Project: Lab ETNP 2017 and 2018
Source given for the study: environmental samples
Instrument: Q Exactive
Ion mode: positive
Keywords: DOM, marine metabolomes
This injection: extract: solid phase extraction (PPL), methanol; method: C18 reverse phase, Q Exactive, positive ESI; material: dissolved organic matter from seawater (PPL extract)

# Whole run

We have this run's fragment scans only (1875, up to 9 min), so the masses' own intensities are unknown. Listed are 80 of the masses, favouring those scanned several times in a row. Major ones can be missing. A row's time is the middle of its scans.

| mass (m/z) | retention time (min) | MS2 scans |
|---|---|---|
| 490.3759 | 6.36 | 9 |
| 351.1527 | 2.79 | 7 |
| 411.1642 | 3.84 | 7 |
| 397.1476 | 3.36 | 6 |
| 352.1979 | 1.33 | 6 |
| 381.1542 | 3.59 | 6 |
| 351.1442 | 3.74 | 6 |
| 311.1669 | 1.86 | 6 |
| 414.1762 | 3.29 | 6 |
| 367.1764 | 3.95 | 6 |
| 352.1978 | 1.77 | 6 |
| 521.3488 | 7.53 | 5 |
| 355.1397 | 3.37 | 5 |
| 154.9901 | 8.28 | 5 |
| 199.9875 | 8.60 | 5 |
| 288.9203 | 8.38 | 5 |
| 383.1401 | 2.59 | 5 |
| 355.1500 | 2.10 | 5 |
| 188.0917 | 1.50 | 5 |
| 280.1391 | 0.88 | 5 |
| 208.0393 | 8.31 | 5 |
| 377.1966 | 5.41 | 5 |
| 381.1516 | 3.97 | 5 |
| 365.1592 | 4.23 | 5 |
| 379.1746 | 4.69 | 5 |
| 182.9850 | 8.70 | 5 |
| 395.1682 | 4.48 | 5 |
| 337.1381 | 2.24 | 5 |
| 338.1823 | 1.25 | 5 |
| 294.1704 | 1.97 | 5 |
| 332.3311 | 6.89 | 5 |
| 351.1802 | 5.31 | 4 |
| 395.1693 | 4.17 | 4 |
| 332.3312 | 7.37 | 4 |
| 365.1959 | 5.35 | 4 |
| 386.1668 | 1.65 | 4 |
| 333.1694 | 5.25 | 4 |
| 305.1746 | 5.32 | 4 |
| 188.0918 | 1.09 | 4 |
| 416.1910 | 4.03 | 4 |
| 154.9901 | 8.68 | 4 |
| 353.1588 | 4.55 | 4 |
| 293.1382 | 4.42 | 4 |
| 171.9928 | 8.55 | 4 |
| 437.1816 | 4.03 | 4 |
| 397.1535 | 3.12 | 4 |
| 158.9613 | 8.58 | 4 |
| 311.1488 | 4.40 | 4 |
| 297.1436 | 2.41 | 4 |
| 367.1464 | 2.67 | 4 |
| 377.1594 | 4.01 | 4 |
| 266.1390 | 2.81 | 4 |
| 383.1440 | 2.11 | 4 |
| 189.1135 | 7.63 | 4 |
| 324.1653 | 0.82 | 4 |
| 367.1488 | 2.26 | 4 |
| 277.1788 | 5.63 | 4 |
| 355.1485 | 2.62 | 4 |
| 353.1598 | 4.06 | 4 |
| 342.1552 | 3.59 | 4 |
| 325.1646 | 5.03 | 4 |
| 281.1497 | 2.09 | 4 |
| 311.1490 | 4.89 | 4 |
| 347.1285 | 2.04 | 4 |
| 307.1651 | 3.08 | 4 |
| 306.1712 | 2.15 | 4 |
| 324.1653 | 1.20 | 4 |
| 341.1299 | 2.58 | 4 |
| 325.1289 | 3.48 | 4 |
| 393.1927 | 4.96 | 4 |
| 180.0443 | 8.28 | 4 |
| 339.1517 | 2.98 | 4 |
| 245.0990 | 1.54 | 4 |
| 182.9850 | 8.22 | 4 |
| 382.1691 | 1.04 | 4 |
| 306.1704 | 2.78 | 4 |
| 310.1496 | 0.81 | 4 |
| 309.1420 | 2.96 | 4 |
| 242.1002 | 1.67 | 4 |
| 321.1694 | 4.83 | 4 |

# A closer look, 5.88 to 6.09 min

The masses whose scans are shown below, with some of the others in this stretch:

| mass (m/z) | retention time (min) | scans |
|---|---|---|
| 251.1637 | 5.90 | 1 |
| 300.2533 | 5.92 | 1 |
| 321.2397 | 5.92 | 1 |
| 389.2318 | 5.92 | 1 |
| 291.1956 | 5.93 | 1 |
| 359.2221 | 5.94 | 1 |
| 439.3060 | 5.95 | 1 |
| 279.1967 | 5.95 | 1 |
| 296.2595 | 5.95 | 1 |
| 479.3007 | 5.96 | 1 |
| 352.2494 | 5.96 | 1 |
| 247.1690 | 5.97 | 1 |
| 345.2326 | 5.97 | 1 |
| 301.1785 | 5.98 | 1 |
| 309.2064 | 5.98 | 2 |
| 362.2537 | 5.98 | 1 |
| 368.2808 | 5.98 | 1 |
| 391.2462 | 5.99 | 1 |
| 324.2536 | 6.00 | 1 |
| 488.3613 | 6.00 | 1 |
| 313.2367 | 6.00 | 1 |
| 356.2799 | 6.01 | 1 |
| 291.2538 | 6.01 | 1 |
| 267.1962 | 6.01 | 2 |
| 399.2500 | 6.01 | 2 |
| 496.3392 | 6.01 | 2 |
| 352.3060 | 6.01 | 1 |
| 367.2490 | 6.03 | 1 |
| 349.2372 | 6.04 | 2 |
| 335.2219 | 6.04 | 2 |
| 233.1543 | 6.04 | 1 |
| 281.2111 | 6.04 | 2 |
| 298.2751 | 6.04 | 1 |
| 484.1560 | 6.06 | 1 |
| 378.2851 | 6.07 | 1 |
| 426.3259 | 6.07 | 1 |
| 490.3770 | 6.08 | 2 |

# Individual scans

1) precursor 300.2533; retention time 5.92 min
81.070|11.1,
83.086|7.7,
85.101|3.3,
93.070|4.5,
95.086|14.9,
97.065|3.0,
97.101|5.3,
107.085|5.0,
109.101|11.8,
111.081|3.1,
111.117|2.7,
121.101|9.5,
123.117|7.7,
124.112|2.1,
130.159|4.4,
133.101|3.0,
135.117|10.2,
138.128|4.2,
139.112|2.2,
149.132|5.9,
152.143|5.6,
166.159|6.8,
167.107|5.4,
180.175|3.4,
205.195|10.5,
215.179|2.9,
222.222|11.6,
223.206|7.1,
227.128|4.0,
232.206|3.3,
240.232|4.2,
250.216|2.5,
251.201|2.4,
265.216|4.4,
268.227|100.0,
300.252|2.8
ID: The ion is C17H34NO3+.

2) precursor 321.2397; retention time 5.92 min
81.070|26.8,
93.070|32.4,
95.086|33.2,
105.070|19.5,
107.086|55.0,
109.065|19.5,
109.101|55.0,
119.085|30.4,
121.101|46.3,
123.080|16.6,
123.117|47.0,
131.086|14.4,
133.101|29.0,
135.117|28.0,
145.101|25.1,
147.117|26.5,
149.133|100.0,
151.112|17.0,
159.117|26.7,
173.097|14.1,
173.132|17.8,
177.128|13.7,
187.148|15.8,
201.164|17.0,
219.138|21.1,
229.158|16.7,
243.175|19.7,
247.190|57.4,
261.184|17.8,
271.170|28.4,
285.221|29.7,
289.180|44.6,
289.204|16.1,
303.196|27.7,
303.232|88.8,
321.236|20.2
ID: Low-mass fragments fit 123.117 C9H15+, 121.101 C9H13+, 109.101 C8H13+, 107.086 C8H11+, 95.086 C7H11+.

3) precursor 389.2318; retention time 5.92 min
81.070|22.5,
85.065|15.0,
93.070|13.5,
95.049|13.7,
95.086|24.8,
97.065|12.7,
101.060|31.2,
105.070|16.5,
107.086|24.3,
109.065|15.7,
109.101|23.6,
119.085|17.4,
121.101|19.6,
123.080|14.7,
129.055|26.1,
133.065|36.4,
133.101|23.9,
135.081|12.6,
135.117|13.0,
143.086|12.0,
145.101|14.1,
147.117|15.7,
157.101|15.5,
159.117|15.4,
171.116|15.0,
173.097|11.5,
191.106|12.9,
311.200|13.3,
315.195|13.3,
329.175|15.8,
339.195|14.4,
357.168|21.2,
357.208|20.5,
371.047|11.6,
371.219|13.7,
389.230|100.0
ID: Peaks explained: 133.101 C10H13+, 133.065 C9H9O+, 129.055 C6H9O3+, 107.086 C8H11+, 101.060 C5H9O2+, 95.086 C7H11+. Best ion formula, uncertain: C23H33O5+.

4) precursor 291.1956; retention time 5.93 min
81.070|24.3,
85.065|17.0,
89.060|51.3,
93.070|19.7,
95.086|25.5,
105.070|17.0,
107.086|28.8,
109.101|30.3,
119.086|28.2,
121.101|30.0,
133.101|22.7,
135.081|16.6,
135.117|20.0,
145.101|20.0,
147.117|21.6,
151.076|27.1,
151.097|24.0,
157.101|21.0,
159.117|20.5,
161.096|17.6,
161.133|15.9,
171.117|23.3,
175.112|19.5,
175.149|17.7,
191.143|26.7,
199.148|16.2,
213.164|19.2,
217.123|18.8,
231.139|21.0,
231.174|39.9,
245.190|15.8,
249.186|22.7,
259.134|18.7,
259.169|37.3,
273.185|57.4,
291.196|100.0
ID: Assigned ions: 273.185 C18H25O2+, 231.174 C16H23O+. Likely formula C18H26O3 ([M+H]+, ion C18H27O3+).

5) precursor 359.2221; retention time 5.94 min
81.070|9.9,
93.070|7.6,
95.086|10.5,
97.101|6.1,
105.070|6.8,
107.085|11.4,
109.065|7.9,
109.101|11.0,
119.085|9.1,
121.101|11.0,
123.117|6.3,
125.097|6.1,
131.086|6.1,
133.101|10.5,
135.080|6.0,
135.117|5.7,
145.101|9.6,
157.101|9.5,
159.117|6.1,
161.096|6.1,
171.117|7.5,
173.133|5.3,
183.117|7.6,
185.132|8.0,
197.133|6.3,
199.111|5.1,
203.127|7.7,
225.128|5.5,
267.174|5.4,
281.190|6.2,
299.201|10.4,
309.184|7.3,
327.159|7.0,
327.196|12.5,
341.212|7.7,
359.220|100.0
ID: The ion is C22H31O4+.

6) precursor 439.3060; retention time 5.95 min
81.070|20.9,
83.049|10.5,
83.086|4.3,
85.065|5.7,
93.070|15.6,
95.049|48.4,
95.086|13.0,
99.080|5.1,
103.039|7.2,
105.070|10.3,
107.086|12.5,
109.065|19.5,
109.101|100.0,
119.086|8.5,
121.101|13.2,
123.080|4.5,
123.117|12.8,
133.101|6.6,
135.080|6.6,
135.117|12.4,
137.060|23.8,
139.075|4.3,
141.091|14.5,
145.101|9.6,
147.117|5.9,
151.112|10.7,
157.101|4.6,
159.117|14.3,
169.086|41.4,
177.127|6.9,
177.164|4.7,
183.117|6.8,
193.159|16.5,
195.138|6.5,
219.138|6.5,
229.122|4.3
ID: Assigned product ions: 109.101 C8H13+, 95.049 C6H7O+. Likely formula C25H42O6 ([M+H]+, ion C25H43O6+).

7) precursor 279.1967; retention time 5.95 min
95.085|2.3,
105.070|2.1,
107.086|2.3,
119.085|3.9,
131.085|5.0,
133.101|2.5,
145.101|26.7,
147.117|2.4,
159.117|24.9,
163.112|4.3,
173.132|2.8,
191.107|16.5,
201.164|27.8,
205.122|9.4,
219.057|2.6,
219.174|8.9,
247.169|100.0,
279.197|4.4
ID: Fragment formulas: 247.169 C16H23O2+, 201.164 C15H21+, 145.101 C11H13+. The ion is C17H27O3+.

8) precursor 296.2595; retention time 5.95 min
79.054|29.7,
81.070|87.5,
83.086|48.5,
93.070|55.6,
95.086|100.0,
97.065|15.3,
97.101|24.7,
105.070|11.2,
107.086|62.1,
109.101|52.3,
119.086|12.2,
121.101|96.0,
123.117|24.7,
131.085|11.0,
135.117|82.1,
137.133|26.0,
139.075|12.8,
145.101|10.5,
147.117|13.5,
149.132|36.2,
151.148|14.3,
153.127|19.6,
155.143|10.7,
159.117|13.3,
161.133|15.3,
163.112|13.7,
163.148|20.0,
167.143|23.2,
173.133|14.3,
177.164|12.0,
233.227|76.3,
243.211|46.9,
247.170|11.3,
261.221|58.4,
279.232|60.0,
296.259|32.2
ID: The ion is C18H34NO2+.

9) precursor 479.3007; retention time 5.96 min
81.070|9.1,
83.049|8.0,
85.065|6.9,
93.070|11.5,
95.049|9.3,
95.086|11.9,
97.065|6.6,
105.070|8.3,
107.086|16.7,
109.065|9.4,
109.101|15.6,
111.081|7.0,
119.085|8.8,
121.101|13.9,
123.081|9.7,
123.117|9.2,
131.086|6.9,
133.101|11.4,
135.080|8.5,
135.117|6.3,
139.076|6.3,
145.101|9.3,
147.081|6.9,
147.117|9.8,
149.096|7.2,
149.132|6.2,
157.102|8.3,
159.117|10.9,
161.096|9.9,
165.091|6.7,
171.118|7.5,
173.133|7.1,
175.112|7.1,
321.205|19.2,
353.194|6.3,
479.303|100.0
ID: Formula only (level 4): ion C27H43O7+; adduct uncertain.

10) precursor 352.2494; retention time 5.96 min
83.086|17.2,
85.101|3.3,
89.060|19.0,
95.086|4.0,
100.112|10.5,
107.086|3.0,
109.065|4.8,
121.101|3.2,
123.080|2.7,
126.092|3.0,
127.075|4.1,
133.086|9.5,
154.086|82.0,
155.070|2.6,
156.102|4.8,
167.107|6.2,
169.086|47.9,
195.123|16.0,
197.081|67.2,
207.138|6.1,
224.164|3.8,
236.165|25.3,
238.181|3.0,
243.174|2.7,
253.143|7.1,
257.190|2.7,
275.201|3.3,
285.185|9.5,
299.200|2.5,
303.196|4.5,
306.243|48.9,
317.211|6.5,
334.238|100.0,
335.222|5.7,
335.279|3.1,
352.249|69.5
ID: The ion is C20H34NO4+.

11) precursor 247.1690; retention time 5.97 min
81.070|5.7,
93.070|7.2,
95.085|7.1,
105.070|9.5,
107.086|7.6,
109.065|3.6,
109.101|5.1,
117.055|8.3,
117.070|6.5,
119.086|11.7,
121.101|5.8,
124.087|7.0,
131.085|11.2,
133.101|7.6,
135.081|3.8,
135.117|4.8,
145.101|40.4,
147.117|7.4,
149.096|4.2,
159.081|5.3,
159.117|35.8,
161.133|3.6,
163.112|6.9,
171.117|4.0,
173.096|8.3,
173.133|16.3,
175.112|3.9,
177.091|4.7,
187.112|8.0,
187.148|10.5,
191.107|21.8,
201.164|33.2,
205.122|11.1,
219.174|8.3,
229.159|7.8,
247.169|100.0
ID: The ion is C16H23O2+.

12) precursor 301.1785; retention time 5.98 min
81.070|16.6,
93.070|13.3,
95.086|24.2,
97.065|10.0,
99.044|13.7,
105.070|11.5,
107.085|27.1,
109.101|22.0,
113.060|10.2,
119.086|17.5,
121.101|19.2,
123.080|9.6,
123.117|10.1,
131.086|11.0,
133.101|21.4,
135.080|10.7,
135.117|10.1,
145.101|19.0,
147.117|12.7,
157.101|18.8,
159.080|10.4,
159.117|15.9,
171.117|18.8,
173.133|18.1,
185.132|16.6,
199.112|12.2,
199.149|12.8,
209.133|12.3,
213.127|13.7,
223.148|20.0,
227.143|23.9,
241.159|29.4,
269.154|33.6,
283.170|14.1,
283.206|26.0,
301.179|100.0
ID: The ion is C19H25O3+.

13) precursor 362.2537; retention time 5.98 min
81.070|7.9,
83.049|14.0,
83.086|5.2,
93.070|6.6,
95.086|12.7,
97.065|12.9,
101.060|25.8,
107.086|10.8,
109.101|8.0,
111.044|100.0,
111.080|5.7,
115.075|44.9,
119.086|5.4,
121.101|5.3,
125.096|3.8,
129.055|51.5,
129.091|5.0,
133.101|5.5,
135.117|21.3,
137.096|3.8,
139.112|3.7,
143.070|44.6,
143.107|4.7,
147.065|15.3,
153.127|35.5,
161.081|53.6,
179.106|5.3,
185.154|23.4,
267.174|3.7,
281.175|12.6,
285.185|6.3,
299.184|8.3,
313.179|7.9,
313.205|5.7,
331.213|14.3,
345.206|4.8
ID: Assigned ions: 161.081 C7H13O4+, 111.044 C6H7O2+. Likely formula C18H32O6 ([M+NH4]+, ion C18H36NO6+). Likely class: Fatty Acyls.

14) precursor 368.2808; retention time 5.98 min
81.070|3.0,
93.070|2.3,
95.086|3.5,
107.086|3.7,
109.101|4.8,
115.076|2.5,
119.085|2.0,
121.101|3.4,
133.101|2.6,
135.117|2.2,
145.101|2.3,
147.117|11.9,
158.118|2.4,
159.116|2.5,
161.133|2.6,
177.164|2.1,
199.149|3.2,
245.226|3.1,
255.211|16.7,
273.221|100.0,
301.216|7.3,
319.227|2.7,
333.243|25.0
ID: Likely formula C21H34O4 ([M+NH4]+, ion C21H38NO4+). Likely class: Prenol lipids.

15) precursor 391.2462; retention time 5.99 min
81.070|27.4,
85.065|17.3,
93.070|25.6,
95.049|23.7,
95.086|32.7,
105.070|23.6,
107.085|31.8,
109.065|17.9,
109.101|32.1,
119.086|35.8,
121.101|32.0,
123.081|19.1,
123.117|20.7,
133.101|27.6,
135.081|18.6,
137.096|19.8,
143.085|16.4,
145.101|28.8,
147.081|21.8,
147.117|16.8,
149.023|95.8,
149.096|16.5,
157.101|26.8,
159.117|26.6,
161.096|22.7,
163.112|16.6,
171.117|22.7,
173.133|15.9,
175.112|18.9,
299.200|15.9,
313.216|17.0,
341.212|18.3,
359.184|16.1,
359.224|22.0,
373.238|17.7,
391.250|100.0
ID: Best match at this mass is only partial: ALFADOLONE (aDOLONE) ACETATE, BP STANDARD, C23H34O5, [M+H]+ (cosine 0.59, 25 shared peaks). Candidate ion formulas, none certain: C21H36NaO5+ 0.18. Low-mass fragments fit 121.101 C9H13+, 119.086 C9H11+, 109.101 C8H13+, 107.085 C8H11+, 95.086 C7H11+.

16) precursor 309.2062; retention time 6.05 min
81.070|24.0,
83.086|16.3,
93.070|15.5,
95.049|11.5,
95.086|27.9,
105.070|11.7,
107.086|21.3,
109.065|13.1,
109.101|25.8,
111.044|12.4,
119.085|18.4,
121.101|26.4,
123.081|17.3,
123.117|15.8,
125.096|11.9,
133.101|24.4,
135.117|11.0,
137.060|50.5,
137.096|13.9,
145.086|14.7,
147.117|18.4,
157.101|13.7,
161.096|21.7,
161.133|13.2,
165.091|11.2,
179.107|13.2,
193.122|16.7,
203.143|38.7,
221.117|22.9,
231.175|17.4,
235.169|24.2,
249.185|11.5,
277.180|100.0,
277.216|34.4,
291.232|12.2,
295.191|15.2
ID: The ion is C18H29O4+.

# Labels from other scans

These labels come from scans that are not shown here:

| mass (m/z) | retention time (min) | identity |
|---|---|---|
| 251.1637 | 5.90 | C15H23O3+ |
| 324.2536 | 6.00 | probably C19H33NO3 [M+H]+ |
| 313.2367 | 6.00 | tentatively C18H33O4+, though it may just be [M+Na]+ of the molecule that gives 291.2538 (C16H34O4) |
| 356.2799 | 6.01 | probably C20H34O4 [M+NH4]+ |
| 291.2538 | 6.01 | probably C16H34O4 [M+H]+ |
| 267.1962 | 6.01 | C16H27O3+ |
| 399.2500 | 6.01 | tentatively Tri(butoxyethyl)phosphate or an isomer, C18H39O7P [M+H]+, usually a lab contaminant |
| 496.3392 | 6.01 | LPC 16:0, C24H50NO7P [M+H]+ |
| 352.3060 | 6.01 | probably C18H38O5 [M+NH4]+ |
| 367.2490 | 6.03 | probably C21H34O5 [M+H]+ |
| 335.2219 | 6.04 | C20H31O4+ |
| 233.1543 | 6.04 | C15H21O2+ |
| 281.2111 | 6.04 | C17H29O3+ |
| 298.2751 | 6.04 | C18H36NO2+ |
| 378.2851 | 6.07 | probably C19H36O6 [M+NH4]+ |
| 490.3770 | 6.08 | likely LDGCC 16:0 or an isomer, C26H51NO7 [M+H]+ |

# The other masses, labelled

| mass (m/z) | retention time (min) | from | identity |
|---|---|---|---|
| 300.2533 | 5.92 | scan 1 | C17H34NO3+ |
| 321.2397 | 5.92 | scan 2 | unassigned |
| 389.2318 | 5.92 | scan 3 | tentatively C23H33O5+ |
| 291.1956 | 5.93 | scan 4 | probably C18H26O3 [M+H]+ |
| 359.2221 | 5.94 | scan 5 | C22H31O4+ |
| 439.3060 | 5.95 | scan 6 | probably C25H42O6 [M+H]+ |
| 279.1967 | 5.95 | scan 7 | C17H27O3+ |
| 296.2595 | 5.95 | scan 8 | C18H34NO2+ |
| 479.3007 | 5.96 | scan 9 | C27H43O7+ |
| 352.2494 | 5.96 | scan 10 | C20H34NO4+ |
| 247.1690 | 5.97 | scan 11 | C16H23O2+ |
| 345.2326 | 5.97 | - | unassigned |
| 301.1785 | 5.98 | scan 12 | C19H25O3+ |
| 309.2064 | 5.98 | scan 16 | C18H29O4+ |
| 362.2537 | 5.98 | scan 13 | probably C18H32O6 [M+NH4]+ |
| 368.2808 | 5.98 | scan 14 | probably C21H34O4 [M+NH4]+ |
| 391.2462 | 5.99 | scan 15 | unassigned |
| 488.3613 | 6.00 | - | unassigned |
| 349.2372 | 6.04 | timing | probably [M+H-H2O]+ of the molecule that gives 367.2490 (C21H34O5) |
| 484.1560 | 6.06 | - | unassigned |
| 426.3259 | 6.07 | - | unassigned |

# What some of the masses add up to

- At 6.03 min, 2 masses probably come from one molecule, C21H34O5: 367.2490 [M+H]+ and 349.2372 [M+H-H2O]+.